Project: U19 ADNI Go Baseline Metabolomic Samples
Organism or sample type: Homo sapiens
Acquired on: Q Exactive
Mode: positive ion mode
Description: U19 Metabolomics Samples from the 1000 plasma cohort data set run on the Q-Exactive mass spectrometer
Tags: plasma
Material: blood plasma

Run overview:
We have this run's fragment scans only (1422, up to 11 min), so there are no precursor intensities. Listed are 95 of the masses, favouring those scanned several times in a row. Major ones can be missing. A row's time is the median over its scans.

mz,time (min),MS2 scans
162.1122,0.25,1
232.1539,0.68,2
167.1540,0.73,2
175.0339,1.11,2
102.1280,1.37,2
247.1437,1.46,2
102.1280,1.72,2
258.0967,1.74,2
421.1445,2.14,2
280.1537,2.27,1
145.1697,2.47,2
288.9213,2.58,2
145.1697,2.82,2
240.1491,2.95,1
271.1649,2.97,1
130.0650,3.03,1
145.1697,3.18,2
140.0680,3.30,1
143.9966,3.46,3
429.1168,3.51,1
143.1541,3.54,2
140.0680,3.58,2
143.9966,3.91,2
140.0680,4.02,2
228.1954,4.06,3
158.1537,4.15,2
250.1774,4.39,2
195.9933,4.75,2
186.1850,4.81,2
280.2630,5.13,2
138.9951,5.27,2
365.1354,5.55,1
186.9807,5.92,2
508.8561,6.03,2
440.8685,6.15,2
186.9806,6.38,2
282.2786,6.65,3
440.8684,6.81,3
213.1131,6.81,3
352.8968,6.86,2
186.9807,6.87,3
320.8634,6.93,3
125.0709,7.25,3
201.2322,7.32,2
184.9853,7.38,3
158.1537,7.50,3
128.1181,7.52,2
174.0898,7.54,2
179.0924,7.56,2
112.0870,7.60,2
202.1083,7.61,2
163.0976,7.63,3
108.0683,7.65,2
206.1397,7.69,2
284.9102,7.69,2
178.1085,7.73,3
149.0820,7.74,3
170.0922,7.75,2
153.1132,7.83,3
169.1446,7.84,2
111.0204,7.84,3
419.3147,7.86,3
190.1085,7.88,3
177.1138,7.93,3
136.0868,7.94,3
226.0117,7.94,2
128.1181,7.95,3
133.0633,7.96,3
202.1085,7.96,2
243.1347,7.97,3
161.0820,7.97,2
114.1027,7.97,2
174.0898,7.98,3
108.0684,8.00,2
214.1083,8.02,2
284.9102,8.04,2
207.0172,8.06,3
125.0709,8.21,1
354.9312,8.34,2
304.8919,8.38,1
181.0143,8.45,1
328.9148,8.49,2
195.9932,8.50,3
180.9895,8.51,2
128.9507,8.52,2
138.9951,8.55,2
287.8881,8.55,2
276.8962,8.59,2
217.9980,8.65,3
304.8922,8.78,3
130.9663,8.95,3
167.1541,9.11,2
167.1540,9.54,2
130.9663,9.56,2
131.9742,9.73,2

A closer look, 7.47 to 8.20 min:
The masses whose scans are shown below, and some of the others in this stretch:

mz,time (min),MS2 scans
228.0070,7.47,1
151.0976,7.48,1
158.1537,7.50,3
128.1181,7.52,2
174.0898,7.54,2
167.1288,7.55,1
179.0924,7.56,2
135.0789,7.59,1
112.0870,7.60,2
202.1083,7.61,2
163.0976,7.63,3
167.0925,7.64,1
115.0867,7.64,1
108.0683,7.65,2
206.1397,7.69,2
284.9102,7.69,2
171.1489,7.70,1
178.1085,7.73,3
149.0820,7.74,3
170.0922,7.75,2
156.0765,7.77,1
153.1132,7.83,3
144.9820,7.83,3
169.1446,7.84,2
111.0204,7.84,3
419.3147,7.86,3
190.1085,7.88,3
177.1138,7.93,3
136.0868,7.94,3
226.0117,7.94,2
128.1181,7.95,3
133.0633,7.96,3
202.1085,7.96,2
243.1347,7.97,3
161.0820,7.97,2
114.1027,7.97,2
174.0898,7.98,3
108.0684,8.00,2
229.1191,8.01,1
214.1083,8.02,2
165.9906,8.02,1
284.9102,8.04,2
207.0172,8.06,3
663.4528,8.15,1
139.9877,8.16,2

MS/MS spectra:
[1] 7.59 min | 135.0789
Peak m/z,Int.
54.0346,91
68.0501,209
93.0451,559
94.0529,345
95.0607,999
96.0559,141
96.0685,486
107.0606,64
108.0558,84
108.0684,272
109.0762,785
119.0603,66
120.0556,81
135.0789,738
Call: Mass differences fit HCN to 108.0684. By mass alone: 120.0556 C6H6N3+, 119.0603 C7H7N2+, 108.0558 C5H6N3+, 107.0606 C6H7N2+, 96.0559 C4H6N3+, 95.0607 C5H7N2+, 93.0451 C5H5N2+.

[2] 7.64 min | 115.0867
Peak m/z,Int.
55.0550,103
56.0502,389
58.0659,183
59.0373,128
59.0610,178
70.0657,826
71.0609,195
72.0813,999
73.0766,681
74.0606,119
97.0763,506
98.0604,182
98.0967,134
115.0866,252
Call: Ion C5H11N2O+, likely [M+H]+ of C5H10N2O; structure open.
Annotated peaks: m/z 55.0550 C4H7+; m/z 56.0502 C3H6N+; m/z 58.0659 C3H8N+; m/z 59.0610 C2H7N2+; m/z 70.0657 C4H8N+; m/z 71.0609 C3H7N2+; m/z 72.0813 C4H10N+; m/z 73.0766 C3H9N2+; m/z 74.0606 C3H8NO+; m/z 97.0763 C5H9N2+; m/z 98.0604 C5H8NO+; m/z 115.0866 C5H11N2O+ (precursor)

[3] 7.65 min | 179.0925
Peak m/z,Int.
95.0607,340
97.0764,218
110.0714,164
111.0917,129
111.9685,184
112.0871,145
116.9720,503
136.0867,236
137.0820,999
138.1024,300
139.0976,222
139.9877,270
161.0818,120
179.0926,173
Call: Ion C8H11N4O+, likely [M+H]+ of C8H10N4O; structure open.
Annotated peaks: m/z 95.0607 C5H7N2+; m/z 97.0764 C5H9N2+; m/z 110.0714 C5H8N3+; m/z 111.0917 C6H11N2+; m/z 112.0871 C5H10N3+; m/z 136.0867 C7H10N3+; m/z 137.0820 C6H9N4+; m/z 161.0818 C8H9N4+; m/z 179.0926 C8H11N4O+ (precursor)

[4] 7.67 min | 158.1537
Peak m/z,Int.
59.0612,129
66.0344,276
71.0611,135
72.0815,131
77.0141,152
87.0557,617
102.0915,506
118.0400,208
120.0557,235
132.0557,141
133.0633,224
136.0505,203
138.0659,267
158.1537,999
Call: Ion C9H20NO+, likely [M+H]+ of C9H19NO; structure open. Some main peaks are unassigned, so the spectrum may be mixed.

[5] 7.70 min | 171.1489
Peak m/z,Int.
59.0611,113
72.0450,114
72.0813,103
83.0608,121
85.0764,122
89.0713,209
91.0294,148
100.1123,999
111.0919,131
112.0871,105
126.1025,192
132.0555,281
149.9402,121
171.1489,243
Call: Ion C9H19N2O+, likely [M+H]+ of C9H18N2O; structure open.
Annotated peaks: m/z 59.0611 C2H7N2+; m/z 72.0450 C3H6NO+; m/z 72.0813 C4H10N+; m/z 83.0608 C4H7N2+; m/z 85.0764 C4H9N2+; m/z 89.0713 C3H9N2O+; m/z 100.1123 C6H14N+; m/z 111.0919 C6H11N2+; m/z 171.1489 C9H19N2O+ (precursor)

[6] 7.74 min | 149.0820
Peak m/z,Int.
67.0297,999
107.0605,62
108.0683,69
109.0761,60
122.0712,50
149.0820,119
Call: Ion C7H9N4+, likely [M+H]+ of C7H8N4; structure open.
Structure candidates for C7H8N4 [M+H]+, most likely first: 0.23 (2,6-dimethylpyrimidin-4-yl)cyanamide, Cc1cc(NC#N)nc(C)n1; 0.14 (4,6-Dimethylpyrimidin-2-yl)cyanamide, Cc1cc(C)nc(NC#N)n1; 0.10 5,7-dimethyl-[1,2,4]triazolo[1,5-a]pyrimidine, Cc1cc(C)n2ncnc2n1; 0.53 other
Annotated peaks: m/z 67.0297 C3H3N2+; m/z 107.0605 C6H7N2+; m/z 109.0761 C6H9N2+; m/z 122.0712 C6H8N3+; m/z 149.0820 C7H9N4+ (precursor)

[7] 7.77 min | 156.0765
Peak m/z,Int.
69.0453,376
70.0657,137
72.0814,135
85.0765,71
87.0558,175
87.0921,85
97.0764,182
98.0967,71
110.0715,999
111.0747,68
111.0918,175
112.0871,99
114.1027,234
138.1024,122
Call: Tentatively histidine, NC(Cc1c[nH]cn1)C(=O)O (C6H9N3O2, [M+H]+).
Structure candidates for C6H9N3O2 [M+H]+, most likely first: 0.63 histidine, NC(Cc1c[nH]cn1)C(=O)O; 0.37 other
Annotated peaks: m/z 69.0453 C3H5N2+; m/z 70.0657 C4H8N+; m/z 72.0814 C4H10N+; m/z 85.0765 C4H9N2+; m/z 87.0558 C3H7N2O+; m/z 97.0764 C5H9N2+; m/z 110.0715 C5H8N3+; m/z 112.0871 C5H10N3+

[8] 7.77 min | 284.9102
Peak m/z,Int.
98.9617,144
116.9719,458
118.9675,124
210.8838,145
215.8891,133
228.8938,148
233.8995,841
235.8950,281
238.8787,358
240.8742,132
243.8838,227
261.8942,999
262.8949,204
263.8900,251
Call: Reads as inorganic or metal-containing ion.

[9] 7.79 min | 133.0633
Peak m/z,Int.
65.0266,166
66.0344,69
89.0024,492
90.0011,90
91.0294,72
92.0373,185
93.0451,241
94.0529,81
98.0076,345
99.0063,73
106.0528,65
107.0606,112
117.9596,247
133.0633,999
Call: Mass differences fit HCN to 106.0528. By mass alone: 93.0451 C5H5N2+, 91.0294 C5H3N2+.

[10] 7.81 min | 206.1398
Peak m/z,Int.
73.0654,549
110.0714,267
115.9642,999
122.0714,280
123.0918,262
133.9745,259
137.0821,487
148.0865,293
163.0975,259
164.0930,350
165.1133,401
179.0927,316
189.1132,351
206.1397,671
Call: Tentative composition C10H16N5+.
Annotated peaks: m/z 110.0714 C5H8N3+; m/z 122.0714 C6H8N3+; m/z 123.0918 C7H11N2+; m/z 137.0821 C6H9N4+; m/z 148.0865 C8H10N3+; m/z 163.0975 C8H11N4+; m/z 164.0930 C7H10N5+; m/z 165.1133 C8H13N4+; m/z 189.1132 C10H13N4+; m/z 206.1397 C10H16N5+ (precursor)

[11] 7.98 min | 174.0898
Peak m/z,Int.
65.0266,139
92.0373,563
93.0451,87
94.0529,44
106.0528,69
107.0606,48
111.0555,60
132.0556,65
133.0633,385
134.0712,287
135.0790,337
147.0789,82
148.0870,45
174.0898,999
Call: Mass differences fit HCN to 147.0789. By mass alone: 134.0712 C7H8N3+, 132.0556 C7H6N3+, 107.0606 C6H7N2+.

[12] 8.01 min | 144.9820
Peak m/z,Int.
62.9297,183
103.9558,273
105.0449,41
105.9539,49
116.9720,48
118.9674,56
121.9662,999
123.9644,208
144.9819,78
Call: Reads as inorganic or metal-containing ion.

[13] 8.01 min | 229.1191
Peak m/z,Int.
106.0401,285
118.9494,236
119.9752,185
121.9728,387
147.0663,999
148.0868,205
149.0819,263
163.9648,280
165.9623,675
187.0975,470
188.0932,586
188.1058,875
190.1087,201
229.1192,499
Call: Tentative composition C11H13N6+. This spectrum alone may not be enough to confirm it.
Annotated peaks: m/z 106.0401 C5H4N3+; m/z 147.0663 C7H7N4+; m/z 148.0868 C8H10N3+; m/z 149.0819 C7H9N4+; m/z 187.0975 C10H11N4+; m/z 188.0932 C9H10N5+; m/z 188.1058 C10H12N4+•; m/z 229.1192 C11H13N6+ (precursor)

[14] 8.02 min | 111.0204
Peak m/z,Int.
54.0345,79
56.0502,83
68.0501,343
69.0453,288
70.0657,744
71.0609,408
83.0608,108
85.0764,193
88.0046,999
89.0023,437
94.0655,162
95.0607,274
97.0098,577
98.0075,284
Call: Not annotated.

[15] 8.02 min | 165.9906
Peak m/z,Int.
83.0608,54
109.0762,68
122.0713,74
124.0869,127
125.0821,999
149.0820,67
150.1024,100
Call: No annotation.

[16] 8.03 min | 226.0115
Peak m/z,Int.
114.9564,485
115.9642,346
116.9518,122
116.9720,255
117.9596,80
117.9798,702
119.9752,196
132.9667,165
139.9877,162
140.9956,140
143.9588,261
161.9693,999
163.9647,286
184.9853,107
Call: Reads as inorganic or metal-containing ion.

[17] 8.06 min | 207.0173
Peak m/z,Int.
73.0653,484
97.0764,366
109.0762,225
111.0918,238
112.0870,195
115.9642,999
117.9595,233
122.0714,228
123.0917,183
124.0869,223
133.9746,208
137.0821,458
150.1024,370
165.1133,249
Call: Not annotated.

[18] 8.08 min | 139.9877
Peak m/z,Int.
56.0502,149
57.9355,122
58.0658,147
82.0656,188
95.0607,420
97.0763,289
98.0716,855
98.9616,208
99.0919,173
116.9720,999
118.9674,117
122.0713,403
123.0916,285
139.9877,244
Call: Reads as inorganic or metal-containing ion. This scan alone may not settle the call.

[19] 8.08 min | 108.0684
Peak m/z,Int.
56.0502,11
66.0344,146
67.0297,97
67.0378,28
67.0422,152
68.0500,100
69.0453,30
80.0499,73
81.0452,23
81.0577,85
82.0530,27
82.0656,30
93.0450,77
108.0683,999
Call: Mass differences fit HCN to 81.0577. By mass alone: 93.0450 C5H5N2+.

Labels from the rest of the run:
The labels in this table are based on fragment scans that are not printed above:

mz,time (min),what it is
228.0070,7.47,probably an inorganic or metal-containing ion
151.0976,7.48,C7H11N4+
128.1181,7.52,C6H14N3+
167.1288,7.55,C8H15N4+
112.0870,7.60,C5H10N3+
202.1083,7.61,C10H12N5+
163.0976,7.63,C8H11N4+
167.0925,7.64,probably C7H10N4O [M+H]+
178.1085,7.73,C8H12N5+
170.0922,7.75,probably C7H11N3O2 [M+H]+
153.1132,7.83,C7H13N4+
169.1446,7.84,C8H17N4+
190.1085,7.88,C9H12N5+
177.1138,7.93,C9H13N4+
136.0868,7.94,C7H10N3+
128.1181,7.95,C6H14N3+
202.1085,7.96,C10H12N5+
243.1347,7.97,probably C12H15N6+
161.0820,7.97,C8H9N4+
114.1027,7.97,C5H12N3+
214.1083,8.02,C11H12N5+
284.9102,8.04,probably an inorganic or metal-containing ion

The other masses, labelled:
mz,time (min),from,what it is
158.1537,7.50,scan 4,probably C9H19NO [M+H]+ (the spectrum may be mixed)
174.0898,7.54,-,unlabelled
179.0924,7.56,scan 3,probably C8H10N4O [M+H]+
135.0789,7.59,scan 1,unlabelled
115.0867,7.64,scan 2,probably C5H10N2O [M+H]+
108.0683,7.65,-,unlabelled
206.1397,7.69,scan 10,tentatively C10H16N5+
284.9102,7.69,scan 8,probably an inorganic or metal-containing ion
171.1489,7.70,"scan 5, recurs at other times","probably C9H18N2O [M+H]+ (perhaps background, or a peak's tail)"
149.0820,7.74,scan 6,probably C7H8N4 [M+H]+
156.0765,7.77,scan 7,"tentatively histidine, C6H9N3O2 [M+H]+"
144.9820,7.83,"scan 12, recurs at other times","probably an inorganic or metal-containing ion (perhaps background, or a peak's tail)"
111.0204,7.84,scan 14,unlabelled
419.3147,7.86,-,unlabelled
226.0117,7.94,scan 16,probably an inorganic or metal-containing ion
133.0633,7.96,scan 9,unlabelled
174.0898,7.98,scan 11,unlabelled
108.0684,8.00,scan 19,unlabelled
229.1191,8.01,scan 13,tentatively C11H13N6+
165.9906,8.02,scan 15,unlabelled
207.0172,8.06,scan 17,unlabelled
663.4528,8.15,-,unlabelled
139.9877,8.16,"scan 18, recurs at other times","probably an inorganic or metal-containing ion (perhaps background, or a peak's tail)"